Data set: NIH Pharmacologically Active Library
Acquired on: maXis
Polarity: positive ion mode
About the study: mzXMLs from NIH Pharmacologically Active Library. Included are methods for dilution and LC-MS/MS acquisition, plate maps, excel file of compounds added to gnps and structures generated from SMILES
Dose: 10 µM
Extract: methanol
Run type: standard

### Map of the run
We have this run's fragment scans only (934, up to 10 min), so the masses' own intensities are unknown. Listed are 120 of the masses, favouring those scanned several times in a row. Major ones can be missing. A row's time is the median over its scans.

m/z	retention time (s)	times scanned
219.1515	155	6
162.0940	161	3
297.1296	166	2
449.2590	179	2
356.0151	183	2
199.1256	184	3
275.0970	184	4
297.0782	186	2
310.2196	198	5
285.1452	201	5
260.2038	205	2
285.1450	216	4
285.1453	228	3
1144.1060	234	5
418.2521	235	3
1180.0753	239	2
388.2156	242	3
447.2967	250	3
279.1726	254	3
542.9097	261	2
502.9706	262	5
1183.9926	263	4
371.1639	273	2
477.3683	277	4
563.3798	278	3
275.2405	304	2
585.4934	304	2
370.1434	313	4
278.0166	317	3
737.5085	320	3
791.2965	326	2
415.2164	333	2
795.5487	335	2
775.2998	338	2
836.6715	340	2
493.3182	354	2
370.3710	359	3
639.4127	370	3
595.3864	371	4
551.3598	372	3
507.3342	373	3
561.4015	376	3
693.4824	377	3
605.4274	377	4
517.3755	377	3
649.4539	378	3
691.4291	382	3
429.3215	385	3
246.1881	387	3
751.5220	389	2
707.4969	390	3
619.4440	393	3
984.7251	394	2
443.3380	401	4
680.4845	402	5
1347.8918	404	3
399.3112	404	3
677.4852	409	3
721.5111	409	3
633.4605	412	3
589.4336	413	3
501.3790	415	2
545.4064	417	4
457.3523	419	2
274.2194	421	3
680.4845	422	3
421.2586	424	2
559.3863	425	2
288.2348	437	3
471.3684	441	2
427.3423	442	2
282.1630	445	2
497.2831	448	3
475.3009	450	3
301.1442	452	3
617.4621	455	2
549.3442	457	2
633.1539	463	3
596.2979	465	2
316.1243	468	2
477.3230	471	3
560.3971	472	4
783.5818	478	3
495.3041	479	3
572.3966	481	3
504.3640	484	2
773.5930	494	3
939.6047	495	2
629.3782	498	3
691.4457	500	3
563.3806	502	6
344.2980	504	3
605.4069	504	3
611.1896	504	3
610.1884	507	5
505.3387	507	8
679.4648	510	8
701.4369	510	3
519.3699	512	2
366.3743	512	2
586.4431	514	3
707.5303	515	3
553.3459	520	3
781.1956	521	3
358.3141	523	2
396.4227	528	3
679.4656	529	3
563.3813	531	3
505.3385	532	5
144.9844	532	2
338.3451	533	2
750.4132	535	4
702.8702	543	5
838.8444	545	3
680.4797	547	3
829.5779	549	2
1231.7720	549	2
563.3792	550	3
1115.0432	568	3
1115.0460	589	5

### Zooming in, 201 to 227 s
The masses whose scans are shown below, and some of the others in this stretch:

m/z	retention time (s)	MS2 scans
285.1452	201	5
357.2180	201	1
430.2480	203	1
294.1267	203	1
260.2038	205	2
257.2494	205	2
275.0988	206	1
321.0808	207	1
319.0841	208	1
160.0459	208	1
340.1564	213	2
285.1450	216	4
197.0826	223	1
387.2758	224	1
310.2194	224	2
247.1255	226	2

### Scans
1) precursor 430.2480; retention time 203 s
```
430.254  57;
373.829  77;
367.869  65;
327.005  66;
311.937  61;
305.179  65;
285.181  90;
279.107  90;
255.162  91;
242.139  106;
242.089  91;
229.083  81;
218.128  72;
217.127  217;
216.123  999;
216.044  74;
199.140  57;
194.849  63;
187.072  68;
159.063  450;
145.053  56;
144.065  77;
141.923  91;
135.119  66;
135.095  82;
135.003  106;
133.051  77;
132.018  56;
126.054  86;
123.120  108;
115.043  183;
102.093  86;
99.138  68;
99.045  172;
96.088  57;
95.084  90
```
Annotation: Tentatively COC(=O)CCC(=O)OCCN1C(C)(C)CC(OC(=O)CCC(=O)OC)CC1(C)C (C21H35NO8, [M+H]+). This scan alone may not settle the call. Estimated probability 0.58.
Fragment ions: 95.084 C7H11+ | 99.045 C5H7O2+ | 126.054 C6H8NO2+ | 144.065 C6H10NO3+ | 159.063 C7H11O4+ | 216.123 C10H18NO4+ | 229.083 C14H13O3+ | 242.089 C7H16NO8+ | 242.139 C12H20NO4+ | 279.107 C11H19O8+ | 285.181 C19H25O2+
Structure candidates for C21H35NO8 [M+H]+, most likely first: COC(=O)CCC(=O)OCCN1C(C)(C)CC(OC(=O)CCC(=O)OC)CC1(C)C, p=0.58 | other, p=0.42

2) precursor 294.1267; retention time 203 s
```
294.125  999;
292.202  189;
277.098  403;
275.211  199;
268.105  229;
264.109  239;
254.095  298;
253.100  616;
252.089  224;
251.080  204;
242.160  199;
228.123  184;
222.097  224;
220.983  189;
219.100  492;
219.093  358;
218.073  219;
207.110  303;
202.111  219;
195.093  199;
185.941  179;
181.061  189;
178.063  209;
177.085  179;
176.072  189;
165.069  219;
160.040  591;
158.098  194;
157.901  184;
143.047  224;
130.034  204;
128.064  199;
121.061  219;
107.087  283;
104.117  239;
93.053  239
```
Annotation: Ion formula probably C17H16N3O2+. Estimated probability 0.90.
Fragment ions: 160.040 C9H6NO2+ | 165.069 C13H9+ | 176.072 C10H10NO2+ | 178.063 C13H8N+ | 195.093 C13H11N2+ (C4H5NO2 lost) | 219.093 C15H11N2+ (C2H5NO2 lost) | 251.080 C15H11N2O2+ (C2H5N lost) | 254.095 C14H12N3O2+ (C3H4 lost) | 268.105 C15H14N3O2+ (C2H2 lost) | 277.098 C17H13N2O2+ (NH3 lost) | 294.125 C17H16N3O2+ precursor

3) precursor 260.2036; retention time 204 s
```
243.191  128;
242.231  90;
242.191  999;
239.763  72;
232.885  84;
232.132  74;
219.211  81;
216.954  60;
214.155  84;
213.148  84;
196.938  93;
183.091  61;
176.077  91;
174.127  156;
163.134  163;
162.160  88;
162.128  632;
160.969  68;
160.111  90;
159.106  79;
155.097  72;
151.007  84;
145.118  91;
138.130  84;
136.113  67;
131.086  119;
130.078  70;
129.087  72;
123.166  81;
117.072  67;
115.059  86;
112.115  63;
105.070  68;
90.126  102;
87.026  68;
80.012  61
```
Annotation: Tentatively Vesamicol, OC1CCCCC1N1CCC(c2ccccc2)CC1 (C17H25NO, [M+H]+). Estimated probability 0.62.
Fragment ions: 80.012 C4H2NO+ | 105.070 C8H9+ | 131.086 C10H11+ | 136.113 C9H14N+ | 160.111 C11H14N+ | 162.128 C11H16N+ (C6H10O lost) | 174.127 C12H16N+ (C5H10O lost) | 242.191 C17H24N+ (H2O lost)
Structure candidates for C17H25NO [M+H]+, most likely first: Vesamicol, OC1CCCCC1N1CCC(c2ccccc2)CC1, p=0.62 | other, p=0.38

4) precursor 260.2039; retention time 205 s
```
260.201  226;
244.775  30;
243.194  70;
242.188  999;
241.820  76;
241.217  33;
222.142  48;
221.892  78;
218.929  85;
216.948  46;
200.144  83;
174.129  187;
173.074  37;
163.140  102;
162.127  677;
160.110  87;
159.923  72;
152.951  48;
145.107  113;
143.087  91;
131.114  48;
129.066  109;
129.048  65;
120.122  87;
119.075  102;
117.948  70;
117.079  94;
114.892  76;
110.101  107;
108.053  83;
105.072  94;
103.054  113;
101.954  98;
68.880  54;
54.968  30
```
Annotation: Tentatively Vesamicol, OC1CCCCC1N1CCC(c2ccccc2)CC1 (C17H25NO, [M+H]+). Estimated probability 0.62.
Fragment ions: 103.054 C8H7+ | 160.110 C11H14N+ | 162.127 C11H16N+ (C6H10O lost) | 174.129 C12H16N+ (C5H10O lost) | 200.144 C14H18N+ (C3H8O lost) | 242.188 C17H24N+ (H2O lost) | 260.201 C17H26NO+ precursor
Structure candidates for C17H25NO [M+H]+, most likely first: Vesamicol, OC1CCCCC1N1CCC(c2ccccc2)CC1, p=0.62 | other, p=0.38

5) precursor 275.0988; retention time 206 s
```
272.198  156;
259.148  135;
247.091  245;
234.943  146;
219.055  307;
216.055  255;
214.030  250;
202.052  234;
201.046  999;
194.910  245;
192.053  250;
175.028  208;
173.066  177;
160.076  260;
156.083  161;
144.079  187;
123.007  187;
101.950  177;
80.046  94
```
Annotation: Likely calcium adduct ion: CaC14H19O3+. This scan alone may not settle the call. Estimated probability 0.68.

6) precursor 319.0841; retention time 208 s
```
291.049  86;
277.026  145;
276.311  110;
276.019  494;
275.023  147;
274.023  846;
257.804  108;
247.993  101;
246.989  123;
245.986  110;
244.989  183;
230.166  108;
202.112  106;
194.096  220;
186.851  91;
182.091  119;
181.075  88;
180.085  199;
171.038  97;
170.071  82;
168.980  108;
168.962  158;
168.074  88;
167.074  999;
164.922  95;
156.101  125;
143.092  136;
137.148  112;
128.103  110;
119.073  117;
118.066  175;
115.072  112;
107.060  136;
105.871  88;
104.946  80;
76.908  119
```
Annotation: Tentatively Brompheniramine, CN(C)CCC(c1ccc(Br)cc1)c1ccccn1 (C16H19BrN2, [M+H]+). Some main peaks are unassigned, so the spectrum may be mixed.

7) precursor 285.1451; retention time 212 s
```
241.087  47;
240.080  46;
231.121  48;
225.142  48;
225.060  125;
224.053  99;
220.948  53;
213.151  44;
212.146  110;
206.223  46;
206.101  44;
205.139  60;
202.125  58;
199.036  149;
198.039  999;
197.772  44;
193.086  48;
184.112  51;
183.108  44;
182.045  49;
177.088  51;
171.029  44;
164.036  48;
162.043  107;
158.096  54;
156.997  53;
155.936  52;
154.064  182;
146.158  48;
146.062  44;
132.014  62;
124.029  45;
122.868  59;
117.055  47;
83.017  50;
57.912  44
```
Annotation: C17H21N2S+; most likely C17H20N2S as [M+H]+. No structure assigned. This scan alone may not settle the call. Estimated probability 0.72.
Fragment ions: 154.064 C11H8N+ | 158.096 C11H12N+ | 184.112 C13H14N+ | 198.039 C12H8NS+ (C5H13N lost) | 206.101 C12H16NS+ (C5H5N lost) | 231.121 C15H19S+ (C2H2N2 lost)
Structure candidates for C17H20N2S [M+H]+, most likely first: Promethazine, CC(CN1c2ccccc2Sc2ccccc21)N(C)C, p=0.40 | other, p=0.60

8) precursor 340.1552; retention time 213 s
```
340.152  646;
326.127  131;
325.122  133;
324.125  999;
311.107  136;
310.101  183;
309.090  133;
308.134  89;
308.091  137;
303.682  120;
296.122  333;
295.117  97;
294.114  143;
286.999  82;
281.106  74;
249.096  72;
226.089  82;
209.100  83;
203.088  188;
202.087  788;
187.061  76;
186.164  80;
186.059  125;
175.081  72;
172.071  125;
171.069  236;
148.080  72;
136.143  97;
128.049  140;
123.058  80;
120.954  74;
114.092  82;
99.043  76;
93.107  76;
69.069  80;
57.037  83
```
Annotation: Tentatively papaverine, COc1ccc(Cc2nccc3cc(OC)c(OC)cc23)cc1OC (C20H21NO4, [M+H]+). Estimated probability 0.62.
Fragment ions: 69.069 C5H9+ | 99.043 C5H7O2+ | 114.092 C6H12NO+ | 128.049 C9H6N+ | 202.087 C12H12NO2+ | 294.114 C18H16NO3+ (C2H6O lost) | 324.125 C19H18NO4+ (CH4 lost) | 340.152 C20H22NO4+ precursor
Structure candidates for C20H21NO4 [M+H]+, most likely first: papaverine, COc1ccc(Cc2nccc3cc(OC)c(OC)cc23)cc1OC, p=0.62 | COc1ccc(Cc2cncc3cc(OC)c(OC)cc23)cc1OC, p=0.16 | 1-[(2,3-dimethoxyphenyl)methyl]-6,7-dimethoxyisoquinoline, COc1cc2ccnc(Cc3cccc(OC)c3OC)c2cc1OC, p=0.04 | other, p=0.18

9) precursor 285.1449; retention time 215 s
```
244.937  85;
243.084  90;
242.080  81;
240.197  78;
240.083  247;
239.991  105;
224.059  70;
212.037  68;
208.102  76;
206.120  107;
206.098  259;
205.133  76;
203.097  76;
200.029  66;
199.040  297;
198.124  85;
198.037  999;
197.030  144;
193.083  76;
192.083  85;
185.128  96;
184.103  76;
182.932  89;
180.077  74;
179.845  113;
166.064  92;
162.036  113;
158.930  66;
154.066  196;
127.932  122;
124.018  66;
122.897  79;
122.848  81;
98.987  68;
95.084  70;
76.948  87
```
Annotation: Likely Promethazine, CC(CN1c2ccccc2Sc2ccccc21)N(C)C (C17H20N2S, [M+H]+). This scan alone may not settle the call. Estimated probability 0.78.
Fragment ions: 95.084 C7H11+ | 154.066 C11H8N+ | 162.036 C9H8NS+ | 166.064 C12H8N+ | 192.083 C11H14NS+ (C6H7N lost) | 198.037 C12H8NS+ (C5H13N lost) | 240.083 C15H14NS+ (C2H7N lost)
Structure candidates for C17H20N2S [M+H]+, most likely first: Promethazine, CC(CN1c2ccccc2Sc2ccccc21)N(C)C, p=0.78 | other, p=0.22

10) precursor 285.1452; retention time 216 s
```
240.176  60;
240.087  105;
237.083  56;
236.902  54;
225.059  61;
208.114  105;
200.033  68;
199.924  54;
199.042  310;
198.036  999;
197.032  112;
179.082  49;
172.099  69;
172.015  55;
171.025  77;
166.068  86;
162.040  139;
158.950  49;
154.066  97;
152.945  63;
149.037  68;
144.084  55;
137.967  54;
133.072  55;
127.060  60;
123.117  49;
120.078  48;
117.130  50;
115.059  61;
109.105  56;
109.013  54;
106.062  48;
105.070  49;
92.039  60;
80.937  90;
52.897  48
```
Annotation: Likely Promethazine, CC(CN1c2ccccc2Sc2ccccc21)N(C)C (C17H20N2S, [M+H]+). Estimated probability 0.82. Class: Benzothiazines. This scan alone may not settle the call.
Fragment ions: 105.070 C8H9+ | 115.059 C6H11S+ | 123.117 C9H15+ | 144.084 C7H14NS+ | 166.068 C9H12NS+ | 171.025 C11H7S+ | 198.036 C12H8NS+ (C5H13N lost)
Structure candidates for C17H20N2S [M+H]+, most likely first: Promethazine, CC(CN1c2ccccc2Sc2ccccc21)N(C)C, p=0.82 | other, p=0.18

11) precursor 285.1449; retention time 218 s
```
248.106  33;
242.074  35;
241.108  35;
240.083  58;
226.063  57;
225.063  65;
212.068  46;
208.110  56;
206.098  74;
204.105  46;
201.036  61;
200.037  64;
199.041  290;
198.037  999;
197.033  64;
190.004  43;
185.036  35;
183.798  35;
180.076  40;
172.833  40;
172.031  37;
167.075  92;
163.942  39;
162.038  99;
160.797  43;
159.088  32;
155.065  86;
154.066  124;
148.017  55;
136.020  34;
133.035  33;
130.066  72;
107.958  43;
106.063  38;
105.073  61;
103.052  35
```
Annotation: Likely Promethazine, CC(CN1c2ccccc2Sc2ccccc21)N(C)C (C17H20N2S, [M+H]+). Estimated probability 0.79. Class: Benzothiazines. This scan alone may not settle the call.
Fragment ions: 105.073 C5H13S+ | 130.066 C9H8N+ | 154.066 C11H8N+ | 155.065 C7H11N2S+ | 162.038 C9H8NS+ | 198.037 C12H8NS+ (C5H13N lost) | 208.110 C15H14N+ (C2H7NS lost) | 240.083 C15H14NS+ (C2H7N lost)
Structure candidates for C17H20N2S [M+H]+, most likely first: Promethazine, CC(CN1c2ccccc2Sc2ccccc21)N(C)C, p=0.79 | other, p=0.21

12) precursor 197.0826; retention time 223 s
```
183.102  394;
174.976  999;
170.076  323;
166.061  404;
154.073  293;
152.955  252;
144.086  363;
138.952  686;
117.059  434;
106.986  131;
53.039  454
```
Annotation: Ion formula probably C10H14ClN2+. This scan alone may not settle the call. Some main peaks are unassigned, so the spectrum may be mixed.

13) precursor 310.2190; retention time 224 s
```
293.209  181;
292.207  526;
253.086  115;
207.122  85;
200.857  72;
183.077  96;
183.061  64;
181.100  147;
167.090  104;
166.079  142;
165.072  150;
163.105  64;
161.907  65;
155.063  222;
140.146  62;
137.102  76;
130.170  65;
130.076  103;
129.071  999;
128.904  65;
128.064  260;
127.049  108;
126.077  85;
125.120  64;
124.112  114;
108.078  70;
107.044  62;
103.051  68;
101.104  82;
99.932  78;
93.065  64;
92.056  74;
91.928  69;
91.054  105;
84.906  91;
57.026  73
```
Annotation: Tentatively Diphenidol, OC(CCCN1CCCCC1)(c1ccccc1)c1ccccc1 (C21H27NO, [M+H]+). Estimated probability 0.62. Class: Benzene and substituted derivatives.
Fragment ions: 91.054 C7H7+ | 124.112 C8H14N+ | 129.071 C10H9+ | 181.100 C14H13+ | 292.207 C21H26N+ (H2O lost)
Structure candidates for C21H27NO [M+H]+, most likely first: Diphenidol, OC(CCCN1CCCCC1)(c1ccccc1)c1ccccc1, p=0.62 | other, p=0.38

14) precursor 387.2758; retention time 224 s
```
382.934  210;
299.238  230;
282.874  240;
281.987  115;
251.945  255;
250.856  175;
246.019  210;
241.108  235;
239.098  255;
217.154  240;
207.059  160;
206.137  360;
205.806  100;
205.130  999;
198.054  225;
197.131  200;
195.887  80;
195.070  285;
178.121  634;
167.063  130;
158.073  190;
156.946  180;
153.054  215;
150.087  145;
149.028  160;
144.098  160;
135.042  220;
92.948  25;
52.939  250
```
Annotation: The ion is C20H36N4NaO2+. This scan alone may not settle the call. Estimated probability 0.94.
Fragment ions: 205.130 C10H18N2NaO+ | 299.238 C13H32N4NaO2+ (C7H4 lost)

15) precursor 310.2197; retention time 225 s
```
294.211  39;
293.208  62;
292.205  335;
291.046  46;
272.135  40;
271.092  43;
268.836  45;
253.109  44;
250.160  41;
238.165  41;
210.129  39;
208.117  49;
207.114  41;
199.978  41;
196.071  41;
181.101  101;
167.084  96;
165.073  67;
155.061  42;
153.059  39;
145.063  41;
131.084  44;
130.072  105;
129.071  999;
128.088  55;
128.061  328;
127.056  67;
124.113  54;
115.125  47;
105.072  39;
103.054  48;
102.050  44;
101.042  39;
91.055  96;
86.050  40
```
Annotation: Tentatively Diphenidol, OC(CCCN1CCCCC1)(c1ccccc1)c1ccccc1 (C21H27NO, [M+H]+). Estimated probability 0.62. Class: Benzene and substituted derivatives.
Fragment ions: 91.055 C7H7+ | 103.054 C8H7+ | 124.113 C8H14N+ | 129.071 C10H9+ | 131.084 C10H11+ | 145.063 C10H9O+ | 167.084 C13H11+ | 181.101 C14H13+ | 250.160 C18H20N+ (C3H8O lost) | 292.205 C21H26N+ (H2O lost)
Structure candidates for C21H27NO [M+H]+, most likely first: Diphenidol, OC(CCCN1CCCCC1)(c1ccccc1)c1ccccc1, p=0.62 | other, p=0.38

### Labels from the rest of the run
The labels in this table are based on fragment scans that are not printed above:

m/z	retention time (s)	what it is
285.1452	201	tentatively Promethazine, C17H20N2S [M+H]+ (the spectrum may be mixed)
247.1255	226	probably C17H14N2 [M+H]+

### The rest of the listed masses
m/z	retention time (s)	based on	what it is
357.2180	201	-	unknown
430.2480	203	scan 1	tentatively COC(=O)CCC(=O)OCCN1C(C)(C)CC(OC(=O)CCC(=O)OC)CC1(C)C, C21H35NO8 [M+H]+, usually a lab contaminant
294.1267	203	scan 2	tentatively C17H16N3O2+
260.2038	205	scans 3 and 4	tentatively Vesamicol, C17H25NO [M+H]+
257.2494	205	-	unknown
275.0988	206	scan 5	probably a calcium adduct ion
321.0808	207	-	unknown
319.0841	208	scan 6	tentatively Brompheniramine, C16H19BrN2 [M+H]+ (the spectrum may be mixed)
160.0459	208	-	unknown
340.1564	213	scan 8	tentatively papaverine, C20H21NO4 [M+H]+
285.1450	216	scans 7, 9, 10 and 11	likely Promethazine, C17H20N2S [M+H]+
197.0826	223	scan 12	tentatively C10H14ClN2+ (the spectrum may be mixed)
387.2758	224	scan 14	probably C20H36N4NaO2+
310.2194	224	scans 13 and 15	tentatively Diphenidol, C21H27NO [M+H]+